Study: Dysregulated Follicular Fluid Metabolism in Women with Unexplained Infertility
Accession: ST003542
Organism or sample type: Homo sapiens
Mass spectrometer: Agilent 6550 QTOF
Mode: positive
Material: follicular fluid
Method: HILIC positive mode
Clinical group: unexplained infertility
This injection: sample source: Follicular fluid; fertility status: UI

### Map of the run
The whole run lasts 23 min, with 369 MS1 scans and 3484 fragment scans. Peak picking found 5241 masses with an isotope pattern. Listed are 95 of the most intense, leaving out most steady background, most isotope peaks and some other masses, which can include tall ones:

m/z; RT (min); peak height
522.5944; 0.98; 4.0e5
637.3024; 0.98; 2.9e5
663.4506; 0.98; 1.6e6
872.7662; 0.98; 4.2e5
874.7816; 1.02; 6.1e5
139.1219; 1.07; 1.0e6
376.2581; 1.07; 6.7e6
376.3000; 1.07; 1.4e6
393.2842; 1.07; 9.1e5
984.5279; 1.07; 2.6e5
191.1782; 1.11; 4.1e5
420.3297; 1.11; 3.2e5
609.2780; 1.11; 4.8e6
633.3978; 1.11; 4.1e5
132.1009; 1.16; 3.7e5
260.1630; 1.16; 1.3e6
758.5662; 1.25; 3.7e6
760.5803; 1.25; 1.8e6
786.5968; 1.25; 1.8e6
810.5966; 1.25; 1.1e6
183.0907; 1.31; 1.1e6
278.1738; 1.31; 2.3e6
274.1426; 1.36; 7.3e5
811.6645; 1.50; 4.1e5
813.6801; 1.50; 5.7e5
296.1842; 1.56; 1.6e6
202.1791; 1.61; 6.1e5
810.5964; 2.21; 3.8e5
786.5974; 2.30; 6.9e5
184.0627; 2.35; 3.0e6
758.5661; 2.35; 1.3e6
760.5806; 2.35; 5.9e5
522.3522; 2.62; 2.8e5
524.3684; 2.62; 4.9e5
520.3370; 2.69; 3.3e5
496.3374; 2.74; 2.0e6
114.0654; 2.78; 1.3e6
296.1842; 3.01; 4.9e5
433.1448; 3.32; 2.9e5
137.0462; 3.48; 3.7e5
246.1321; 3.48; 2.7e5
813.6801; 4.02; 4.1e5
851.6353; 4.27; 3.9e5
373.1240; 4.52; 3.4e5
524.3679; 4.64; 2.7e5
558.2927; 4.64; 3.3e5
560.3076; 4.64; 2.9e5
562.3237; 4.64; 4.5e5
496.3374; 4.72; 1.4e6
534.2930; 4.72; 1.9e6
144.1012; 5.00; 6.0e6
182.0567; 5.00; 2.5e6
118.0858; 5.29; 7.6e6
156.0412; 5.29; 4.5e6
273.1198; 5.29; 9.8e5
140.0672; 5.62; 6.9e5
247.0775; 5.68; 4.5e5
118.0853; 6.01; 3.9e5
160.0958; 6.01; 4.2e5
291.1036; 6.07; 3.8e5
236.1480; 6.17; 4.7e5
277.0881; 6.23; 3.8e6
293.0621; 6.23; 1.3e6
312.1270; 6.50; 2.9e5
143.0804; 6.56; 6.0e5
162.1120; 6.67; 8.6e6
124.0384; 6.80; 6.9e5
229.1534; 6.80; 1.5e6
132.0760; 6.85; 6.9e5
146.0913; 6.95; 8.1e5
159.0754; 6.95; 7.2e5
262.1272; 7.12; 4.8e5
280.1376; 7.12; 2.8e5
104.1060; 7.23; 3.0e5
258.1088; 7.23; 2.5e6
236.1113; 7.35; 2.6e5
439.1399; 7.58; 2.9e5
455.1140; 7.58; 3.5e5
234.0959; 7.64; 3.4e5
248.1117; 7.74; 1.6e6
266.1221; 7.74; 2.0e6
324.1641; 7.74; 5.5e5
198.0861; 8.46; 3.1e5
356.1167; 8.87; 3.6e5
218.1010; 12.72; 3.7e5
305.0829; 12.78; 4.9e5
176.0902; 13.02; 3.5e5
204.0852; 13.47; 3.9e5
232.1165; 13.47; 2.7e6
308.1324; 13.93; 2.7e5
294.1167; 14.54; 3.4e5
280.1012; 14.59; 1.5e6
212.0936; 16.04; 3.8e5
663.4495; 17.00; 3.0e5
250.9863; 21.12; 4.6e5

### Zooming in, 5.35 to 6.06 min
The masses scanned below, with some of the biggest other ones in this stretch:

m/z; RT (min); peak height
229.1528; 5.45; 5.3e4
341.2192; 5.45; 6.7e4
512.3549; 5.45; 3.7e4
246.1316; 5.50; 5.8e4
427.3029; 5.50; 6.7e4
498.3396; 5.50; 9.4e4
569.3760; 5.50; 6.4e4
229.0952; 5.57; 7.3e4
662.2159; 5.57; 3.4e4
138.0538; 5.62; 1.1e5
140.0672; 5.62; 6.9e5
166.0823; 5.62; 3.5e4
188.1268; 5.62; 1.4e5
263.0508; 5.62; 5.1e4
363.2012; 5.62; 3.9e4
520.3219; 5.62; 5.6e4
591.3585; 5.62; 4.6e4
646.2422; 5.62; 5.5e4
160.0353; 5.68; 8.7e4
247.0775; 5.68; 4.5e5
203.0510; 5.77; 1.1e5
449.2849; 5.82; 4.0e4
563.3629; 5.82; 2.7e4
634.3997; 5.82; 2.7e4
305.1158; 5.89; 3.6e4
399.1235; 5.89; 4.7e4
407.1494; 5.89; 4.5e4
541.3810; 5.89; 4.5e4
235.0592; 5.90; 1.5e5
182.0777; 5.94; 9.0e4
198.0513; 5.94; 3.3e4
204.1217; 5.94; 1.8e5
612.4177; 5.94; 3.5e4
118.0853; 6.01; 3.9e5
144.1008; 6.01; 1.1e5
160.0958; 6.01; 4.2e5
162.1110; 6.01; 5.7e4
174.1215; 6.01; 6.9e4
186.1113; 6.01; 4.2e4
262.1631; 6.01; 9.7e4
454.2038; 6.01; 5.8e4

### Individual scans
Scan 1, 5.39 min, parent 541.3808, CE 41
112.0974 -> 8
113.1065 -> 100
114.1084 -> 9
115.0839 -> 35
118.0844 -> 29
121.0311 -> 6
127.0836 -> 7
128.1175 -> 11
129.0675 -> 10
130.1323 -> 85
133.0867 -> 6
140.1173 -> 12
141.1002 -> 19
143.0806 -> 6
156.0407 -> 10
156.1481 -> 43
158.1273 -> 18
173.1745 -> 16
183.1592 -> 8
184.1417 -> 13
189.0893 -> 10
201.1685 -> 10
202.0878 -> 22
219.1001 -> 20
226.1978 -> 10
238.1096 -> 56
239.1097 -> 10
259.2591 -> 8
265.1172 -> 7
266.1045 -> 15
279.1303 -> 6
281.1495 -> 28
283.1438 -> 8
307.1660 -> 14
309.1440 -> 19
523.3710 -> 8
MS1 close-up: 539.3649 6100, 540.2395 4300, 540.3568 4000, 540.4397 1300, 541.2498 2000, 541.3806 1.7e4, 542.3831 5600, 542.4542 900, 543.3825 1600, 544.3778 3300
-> Low-mass fragments fit 173.1745 C8H21N4+, 158.1273 C7H16N3O+, 156.1481 C8H18N3+, 130.1323 C6H16N3+, 113.1065 C6H13N2+.

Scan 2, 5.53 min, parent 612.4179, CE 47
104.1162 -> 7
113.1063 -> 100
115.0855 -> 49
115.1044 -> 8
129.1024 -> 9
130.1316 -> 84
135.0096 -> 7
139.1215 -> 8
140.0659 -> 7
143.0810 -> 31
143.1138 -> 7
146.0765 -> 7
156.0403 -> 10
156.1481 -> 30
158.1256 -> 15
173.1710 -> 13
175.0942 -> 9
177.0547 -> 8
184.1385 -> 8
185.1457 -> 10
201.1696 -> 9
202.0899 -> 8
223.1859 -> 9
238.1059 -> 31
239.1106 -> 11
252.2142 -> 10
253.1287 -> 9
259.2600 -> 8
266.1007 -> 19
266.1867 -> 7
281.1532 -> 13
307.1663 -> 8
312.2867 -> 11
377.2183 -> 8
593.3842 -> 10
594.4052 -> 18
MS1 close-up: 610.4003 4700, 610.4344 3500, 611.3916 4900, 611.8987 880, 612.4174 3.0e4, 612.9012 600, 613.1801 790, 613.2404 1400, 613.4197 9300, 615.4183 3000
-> Precursor loses H2O to 594.4052. Low-mass fragments fit 156.1481 C8H18N3+, 139.1215 C8H15N2+, 115.0855 C5H11N2O+, 113.1063 C6H13N2+.

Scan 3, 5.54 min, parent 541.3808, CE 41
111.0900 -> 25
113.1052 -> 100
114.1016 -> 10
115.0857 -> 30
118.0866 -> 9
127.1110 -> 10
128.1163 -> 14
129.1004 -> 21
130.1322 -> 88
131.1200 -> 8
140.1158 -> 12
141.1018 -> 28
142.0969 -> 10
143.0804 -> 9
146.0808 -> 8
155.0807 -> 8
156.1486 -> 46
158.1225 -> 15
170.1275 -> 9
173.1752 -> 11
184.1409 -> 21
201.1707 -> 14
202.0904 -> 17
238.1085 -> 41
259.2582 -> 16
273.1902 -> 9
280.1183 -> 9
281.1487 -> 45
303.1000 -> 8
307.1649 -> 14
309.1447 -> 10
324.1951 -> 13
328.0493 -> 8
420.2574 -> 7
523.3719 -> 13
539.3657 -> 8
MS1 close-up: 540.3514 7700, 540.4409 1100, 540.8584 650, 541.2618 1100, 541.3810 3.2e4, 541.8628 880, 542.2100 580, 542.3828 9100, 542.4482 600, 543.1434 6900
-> Low-mass fragments fit 170.1275 C8H16N3O+, 143.0804 C6H11N2O2+, 130.1322 C6H16N3+, 115.0857 C5H11N2O+, 114.1016 C5H12N3+.

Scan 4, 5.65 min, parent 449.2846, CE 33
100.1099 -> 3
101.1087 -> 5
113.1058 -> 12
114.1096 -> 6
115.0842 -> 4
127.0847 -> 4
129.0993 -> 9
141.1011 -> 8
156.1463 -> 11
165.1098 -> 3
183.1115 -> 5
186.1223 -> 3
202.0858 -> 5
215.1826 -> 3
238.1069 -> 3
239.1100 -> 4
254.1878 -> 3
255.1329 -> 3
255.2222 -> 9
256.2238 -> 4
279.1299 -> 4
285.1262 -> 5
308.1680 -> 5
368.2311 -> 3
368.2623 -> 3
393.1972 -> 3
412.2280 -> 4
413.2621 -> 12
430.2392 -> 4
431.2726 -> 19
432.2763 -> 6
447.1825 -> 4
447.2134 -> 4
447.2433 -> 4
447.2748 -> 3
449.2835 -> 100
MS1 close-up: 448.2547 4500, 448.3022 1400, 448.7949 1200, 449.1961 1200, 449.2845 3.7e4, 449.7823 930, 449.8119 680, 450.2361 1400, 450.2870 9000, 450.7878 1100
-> Precursor loses H2O to 431.2726, 2 H2O to 413.2621. Low-mass fragments fit 141.1011 C7H13N2O+, 113.1058 C6H13N2+.

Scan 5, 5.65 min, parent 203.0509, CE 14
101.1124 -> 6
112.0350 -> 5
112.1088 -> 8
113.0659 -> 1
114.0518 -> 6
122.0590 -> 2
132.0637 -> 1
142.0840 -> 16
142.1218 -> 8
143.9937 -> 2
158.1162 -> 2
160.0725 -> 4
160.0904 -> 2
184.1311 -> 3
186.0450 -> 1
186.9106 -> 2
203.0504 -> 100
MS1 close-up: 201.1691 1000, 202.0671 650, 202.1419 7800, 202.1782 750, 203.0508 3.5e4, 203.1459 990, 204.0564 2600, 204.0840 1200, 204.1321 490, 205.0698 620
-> No annotation.

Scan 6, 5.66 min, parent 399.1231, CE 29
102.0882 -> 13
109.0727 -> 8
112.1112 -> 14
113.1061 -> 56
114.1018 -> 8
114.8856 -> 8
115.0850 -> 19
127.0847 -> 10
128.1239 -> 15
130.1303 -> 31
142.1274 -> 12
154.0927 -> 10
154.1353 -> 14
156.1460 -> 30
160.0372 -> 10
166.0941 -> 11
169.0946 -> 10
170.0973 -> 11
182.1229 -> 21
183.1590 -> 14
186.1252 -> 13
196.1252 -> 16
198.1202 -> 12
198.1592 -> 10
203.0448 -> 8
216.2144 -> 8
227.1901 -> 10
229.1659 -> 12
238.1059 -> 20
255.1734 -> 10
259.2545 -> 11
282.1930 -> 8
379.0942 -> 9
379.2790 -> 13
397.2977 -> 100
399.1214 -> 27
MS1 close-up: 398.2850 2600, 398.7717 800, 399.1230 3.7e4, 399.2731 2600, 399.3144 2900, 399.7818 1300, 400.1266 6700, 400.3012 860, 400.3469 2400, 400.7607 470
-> Low-mass fragments fit 115.0850 C5H11N2O+, 114.1018 C5H12N3+, 113.1061 C6H13N2+, 112.1112 C7H14N+.

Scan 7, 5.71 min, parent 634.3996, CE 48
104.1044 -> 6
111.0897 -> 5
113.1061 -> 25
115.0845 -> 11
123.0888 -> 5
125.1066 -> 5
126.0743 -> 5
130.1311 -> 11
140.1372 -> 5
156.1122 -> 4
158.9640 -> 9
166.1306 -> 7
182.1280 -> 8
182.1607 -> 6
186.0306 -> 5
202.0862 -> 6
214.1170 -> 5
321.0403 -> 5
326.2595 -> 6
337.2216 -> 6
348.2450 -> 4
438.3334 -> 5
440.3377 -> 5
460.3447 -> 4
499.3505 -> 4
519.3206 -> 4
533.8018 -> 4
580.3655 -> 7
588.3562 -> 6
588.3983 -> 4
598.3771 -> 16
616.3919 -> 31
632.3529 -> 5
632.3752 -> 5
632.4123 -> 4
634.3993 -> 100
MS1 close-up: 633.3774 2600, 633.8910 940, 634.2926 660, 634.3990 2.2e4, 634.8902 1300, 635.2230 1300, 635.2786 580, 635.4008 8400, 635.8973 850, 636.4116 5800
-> Precursor loses 2 H2O to 598.3771, C2H6O to 588.3562, 3 H2O to 580.3655. Low-mass fragments fit 113.1061 C6H13N2+.

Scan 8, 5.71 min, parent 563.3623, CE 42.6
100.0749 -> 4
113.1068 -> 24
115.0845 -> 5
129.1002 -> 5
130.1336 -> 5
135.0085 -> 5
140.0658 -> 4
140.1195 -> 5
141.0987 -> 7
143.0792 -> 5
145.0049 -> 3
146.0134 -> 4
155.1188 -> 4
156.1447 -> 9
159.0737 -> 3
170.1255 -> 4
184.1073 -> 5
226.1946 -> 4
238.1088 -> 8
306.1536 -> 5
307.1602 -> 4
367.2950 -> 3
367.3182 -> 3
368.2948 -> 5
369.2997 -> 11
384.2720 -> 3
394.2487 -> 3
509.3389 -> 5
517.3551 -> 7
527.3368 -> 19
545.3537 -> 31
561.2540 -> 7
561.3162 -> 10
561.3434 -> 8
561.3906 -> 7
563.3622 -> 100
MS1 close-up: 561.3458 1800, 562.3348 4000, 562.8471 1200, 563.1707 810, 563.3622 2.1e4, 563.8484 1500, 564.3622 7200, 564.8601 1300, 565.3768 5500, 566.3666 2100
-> Precursor loses CH2O2 to 517.3551. Low-mass fragments fit 100.0749 C5H10NO+.

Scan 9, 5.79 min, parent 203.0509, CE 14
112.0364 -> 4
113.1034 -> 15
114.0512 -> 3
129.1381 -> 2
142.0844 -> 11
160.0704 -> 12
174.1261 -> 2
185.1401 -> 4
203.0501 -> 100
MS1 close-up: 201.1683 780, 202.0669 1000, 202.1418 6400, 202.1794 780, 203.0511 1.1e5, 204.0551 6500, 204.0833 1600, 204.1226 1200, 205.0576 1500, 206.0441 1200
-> Not annotated.

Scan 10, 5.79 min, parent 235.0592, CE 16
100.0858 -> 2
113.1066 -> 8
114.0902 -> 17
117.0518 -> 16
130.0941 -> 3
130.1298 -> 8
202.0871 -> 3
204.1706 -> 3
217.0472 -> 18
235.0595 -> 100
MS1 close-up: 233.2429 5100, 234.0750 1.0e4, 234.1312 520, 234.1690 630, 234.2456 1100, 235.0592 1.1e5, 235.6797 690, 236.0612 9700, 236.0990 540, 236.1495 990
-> Precursor loses H2O to 217.0472. Low-mass fragments fit 100.0858 C4H10N3+.

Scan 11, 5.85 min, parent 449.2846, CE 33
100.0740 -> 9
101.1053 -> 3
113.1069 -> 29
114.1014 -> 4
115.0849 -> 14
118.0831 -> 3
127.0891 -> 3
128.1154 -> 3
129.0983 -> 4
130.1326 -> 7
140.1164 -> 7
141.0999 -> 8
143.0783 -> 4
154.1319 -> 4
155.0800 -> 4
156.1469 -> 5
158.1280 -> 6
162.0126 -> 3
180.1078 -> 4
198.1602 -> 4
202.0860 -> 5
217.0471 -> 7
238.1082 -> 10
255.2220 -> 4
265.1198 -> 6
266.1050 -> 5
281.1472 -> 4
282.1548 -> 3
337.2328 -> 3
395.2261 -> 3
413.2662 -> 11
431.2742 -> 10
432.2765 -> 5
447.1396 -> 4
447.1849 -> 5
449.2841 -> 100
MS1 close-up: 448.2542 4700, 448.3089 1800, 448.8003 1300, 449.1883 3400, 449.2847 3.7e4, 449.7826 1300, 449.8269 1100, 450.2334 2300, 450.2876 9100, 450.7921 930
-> Low-mass fragments fit 155.0800 C7H11N2O2+, 154.1319 C8H16N3+, 140.1164 C7H14N3+, 130.1326 C6H16N3+, 114.1014 C5H12N3+.

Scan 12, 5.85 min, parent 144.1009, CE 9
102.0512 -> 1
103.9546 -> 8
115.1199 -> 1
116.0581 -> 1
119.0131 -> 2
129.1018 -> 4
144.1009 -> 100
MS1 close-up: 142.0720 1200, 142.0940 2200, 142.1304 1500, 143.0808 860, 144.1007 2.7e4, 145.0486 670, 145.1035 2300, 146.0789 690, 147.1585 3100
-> Ion formula probably C7H14NO2+.

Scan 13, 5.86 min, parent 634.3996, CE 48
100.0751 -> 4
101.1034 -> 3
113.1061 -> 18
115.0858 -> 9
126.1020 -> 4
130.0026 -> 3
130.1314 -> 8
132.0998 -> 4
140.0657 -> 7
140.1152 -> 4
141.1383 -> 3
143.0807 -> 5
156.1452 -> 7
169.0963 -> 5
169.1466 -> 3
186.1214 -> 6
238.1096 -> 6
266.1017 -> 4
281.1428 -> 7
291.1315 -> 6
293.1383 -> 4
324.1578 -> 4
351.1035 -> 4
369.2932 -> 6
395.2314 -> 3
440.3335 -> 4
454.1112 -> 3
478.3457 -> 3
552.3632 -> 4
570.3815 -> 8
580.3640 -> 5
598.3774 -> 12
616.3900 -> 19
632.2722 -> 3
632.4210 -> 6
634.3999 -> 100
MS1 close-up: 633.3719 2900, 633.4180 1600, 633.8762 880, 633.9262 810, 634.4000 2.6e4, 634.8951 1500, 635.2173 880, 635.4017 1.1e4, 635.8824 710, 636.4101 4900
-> Precursor loses 2 H2O to 598.3774, CH2O2 + H2O to 570.3815. Low-mass fragments fit 115.0858 C5H11N2O+, 113.1061 C6H13N2+, 100.0751 C5H10NO+.

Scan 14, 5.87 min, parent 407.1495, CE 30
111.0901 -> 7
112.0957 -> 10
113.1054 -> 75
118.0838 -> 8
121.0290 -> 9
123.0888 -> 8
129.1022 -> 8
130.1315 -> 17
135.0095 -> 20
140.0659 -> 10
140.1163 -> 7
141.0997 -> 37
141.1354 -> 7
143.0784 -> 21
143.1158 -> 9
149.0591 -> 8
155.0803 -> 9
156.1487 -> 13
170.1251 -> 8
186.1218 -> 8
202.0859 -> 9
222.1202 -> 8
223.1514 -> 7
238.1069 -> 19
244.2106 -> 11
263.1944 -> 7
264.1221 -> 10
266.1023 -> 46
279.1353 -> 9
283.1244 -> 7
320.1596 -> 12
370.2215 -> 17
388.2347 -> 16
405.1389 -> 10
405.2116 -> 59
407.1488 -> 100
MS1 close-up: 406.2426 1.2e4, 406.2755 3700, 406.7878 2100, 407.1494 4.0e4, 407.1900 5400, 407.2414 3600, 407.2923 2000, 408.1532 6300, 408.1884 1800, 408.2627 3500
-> Low-mass fragments fit 155.0803 C7H11N2O2+.

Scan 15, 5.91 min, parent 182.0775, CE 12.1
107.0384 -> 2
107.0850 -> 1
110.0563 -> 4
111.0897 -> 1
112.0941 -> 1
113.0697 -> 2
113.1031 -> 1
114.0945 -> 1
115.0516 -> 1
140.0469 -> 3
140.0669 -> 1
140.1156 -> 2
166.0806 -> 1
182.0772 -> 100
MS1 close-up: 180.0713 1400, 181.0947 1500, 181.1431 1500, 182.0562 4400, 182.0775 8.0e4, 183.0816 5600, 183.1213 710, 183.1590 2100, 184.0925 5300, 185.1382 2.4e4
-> Ion formula probably C7H13NNaO3+. This ion alone may not settle the call.

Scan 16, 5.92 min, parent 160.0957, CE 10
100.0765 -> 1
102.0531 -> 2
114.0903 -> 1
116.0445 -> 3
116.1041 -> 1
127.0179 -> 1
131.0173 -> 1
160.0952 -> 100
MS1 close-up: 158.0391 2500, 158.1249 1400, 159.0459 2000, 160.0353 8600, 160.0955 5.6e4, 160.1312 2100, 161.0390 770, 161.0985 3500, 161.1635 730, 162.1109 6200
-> Comes out with scan 15, and the two masses fit one molecule, C7H13NO3, as [M+Na]+ there and [M+H]+ here. That would make the ion C7H14NO3+.

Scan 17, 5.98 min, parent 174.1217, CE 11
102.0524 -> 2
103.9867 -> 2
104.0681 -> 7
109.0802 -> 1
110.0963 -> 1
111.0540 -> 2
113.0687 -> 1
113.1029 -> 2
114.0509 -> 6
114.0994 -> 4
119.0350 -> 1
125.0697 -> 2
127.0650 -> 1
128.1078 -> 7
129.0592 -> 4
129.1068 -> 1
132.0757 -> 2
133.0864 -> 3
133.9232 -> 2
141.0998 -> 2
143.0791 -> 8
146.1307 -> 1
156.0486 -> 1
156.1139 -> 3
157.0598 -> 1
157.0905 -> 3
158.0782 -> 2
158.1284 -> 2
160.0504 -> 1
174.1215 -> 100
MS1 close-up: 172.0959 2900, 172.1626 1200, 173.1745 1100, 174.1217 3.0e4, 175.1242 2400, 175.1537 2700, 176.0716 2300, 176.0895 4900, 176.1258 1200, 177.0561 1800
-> Precursor loses CH5N to 143.0791, C3H6 to 132.0757.

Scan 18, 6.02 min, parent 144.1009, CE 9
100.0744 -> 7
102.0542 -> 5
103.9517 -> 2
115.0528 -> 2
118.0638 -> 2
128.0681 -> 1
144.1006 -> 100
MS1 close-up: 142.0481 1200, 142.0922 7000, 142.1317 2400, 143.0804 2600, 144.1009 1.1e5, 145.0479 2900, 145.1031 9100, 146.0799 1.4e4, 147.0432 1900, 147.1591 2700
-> The ion is C7H14NO2+. (p = 0.96).
Assigned peaks:
  m/z 144.1006 C7H14NO2+ precursor
  m/z 102.0542 C4H8NO2+
  m/z 100.0744 C5H10NO+

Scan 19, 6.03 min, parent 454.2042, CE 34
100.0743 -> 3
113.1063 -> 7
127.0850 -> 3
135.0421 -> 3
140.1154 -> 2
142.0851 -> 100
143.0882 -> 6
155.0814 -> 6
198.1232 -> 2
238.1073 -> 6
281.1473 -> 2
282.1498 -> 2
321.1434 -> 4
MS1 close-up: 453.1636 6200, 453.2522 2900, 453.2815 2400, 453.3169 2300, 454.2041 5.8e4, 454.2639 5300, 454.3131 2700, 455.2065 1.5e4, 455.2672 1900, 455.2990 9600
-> Low-mass fragments fit 142.0851 C7H12NO2+, 113.1063 C6H13N2+.

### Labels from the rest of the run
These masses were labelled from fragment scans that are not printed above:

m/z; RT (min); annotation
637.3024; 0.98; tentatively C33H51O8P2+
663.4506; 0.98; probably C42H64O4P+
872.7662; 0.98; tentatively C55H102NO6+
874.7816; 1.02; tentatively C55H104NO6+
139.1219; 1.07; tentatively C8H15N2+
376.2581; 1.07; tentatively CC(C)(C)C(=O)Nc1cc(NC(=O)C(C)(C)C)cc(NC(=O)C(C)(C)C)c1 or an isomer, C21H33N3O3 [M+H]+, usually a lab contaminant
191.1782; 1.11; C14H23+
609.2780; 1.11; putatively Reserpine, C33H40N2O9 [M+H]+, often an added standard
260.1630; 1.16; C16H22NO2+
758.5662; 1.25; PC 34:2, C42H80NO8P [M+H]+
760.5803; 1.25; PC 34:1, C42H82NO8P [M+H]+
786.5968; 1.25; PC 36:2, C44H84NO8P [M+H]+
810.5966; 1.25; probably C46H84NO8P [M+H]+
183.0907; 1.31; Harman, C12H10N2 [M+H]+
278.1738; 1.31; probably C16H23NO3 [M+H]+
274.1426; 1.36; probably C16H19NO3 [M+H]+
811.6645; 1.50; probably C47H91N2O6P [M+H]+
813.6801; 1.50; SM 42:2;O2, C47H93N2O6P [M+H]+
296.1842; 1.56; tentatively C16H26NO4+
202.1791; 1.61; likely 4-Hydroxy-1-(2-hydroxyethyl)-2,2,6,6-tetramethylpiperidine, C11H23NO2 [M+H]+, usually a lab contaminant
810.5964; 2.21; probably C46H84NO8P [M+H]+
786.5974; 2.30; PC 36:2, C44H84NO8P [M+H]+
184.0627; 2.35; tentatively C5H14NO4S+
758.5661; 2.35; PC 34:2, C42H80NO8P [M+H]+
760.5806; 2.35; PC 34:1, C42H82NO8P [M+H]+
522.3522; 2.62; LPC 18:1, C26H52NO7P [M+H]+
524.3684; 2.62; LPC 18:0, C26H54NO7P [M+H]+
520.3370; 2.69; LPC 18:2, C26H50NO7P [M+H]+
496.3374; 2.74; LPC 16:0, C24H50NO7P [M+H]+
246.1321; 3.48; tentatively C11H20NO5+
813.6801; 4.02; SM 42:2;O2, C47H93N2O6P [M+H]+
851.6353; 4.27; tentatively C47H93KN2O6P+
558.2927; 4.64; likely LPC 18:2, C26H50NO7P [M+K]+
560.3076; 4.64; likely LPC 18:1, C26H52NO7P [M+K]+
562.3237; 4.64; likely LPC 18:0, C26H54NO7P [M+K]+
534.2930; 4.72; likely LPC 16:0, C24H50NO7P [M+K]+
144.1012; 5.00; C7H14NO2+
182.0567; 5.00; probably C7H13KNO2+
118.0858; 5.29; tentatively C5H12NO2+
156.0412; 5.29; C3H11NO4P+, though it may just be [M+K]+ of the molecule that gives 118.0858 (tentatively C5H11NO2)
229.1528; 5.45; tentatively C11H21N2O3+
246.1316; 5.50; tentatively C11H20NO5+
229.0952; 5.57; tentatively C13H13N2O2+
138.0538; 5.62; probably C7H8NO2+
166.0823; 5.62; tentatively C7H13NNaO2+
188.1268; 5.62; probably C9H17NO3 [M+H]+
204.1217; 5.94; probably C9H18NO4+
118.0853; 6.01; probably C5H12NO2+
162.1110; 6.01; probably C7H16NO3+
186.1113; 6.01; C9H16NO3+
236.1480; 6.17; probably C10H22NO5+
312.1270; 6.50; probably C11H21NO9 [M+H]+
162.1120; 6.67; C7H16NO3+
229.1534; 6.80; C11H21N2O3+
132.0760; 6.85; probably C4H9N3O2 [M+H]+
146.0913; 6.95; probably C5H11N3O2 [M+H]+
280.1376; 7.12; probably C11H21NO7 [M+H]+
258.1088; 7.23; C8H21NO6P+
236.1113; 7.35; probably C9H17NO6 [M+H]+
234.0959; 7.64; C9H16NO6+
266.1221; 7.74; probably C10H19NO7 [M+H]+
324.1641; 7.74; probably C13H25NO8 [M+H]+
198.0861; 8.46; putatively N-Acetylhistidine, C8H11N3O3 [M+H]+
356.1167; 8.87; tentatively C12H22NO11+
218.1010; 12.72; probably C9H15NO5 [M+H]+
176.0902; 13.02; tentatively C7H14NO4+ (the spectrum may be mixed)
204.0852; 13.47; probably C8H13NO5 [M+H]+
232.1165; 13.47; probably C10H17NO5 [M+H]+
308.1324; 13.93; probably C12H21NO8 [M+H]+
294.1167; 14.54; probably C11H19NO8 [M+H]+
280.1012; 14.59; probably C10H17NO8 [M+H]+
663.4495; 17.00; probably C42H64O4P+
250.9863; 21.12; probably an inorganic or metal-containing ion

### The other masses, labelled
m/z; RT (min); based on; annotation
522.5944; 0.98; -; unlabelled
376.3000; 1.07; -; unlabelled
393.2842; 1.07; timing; probably [M+NH4]+ of the molecule that gives 376.2581 (C21H33N3O3), usually a lab contaminant
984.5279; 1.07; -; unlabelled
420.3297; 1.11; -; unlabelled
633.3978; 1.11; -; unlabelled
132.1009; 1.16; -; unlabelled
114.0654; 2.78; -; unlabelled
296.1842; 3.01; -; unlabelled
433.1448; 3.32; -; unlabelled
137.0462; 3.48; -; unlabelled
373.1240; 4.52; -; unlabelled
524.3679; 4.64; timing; probably [M+H]+ of the molecule that gives 562.3237 (likely LPC 18:0)
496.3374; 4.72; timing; probably [M+H]+ of the molecule that gives 534.2930 (likely LPC 16:0)
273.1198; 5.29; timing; probably [2M+K]+ of the molecule that gives 118.0858 (tentatively C5H11NO2)
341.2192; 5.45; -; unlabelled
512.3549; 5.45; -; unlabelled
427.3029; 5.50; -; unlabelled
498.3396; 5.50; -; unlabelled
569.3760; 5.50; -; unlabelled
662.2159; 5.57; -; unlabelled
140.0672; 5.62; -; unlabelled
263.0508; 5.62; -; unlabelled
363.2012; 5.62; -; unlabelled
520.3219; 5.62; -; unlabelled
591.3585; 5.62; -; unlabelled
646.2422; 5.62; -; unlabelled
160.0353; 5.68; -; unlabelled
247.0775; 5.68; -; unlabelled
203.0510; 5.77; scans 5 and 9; unlabelled
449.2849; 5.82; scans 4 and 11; unlabelled
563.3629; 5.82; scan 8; unlabelled
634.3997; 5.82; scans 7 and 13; unlabelled
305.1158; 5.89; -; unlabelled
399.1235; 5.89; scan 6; unlabelled
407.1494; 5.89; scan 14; unlabelled
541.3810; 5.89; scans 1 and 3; unlabelled
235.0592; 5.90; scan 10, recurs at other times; unlabelled (perhaps background, or a peak's tail)
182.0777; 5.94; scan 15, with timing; probably [M+Na]+ of the molecule that gives 160.0958 (C7H13NO3)
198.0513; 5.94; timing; probably [M+K]+ of the molecule that gives 160.0958 (C7H13NO3)
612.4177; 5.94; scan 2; unlabelled
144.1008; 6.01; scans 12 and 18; tentatively C7H14NO2+
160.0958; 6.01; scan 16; probably C7H14NO3+, which with 182.0777 and 198.0513 fits [M+H]+ of C7H13NO3
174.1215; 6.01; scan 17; unlabelled
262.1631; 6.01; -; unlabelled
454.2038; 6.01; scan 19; unlabelled
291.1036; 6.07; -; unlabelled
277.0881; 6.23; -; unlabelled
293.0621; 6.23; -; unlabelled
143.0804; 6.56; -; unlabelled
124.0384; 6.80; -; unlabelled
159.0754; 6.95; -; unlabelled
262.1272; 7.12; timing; probably [M+H-H2O]+ of the molecule that gives 280.1376 (C11H21NO7)
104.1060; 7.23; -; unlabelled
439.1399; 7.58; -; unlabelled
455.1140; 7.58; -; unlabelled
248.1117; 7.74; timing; probably [M+H-H2O]+ of the molecule that gives 266.1221 (C10H19NO7)
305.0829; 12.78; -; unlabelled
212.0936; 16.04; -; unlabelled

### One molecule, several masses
- At 1.07 min, 2 masses probably come from one molecule, tentatively CC(C)(C)C(=O)Nc1cc(NC(=O)C(C)(C)C)cc(NC(=O)C(C)(C)C)c1 or an isomer (C21H33N3O3), usually a lab contaminant: 376.2581 [M+H]+ and 393.2842 [M+NH4]+.
- At 4.64 min, 2 masses probably come from one molecule, likely LPC 18:0 (C26H54NO7P): 562.3237 [M+K]+ and 524.3679 [M+H]+.
- At 4.72 min, 2 masses probably come from one molecule, likely LPC 16:0 (C24H50NO7P): 534.2930 [M+K]+ and 496.3374 [M+H]+.
- At 5.29 min, 2 masses probably come from one molecule, C5H11NO2: 118.0858 [M+H]+ and 273.1198 [2M+K]+.
- At 6.01 min, 3 masses probably come from one molecule, C7H13NO3: 160.0958 [M+H]+, 182.0777 [M+Na]+ and 198.0513 [M+K]+.
- At 7.12 min, 2 masses probably come from one molecule, C11H21NO7: 280.1376 [M+H]+ and 262.1272 [M+H-H2O]+.
- At 7.74 min, 2 masses probably come from one molecule, C10H19NO7: 266.1221 [M+H]+ and 248.1117 [M+H-H2O]+.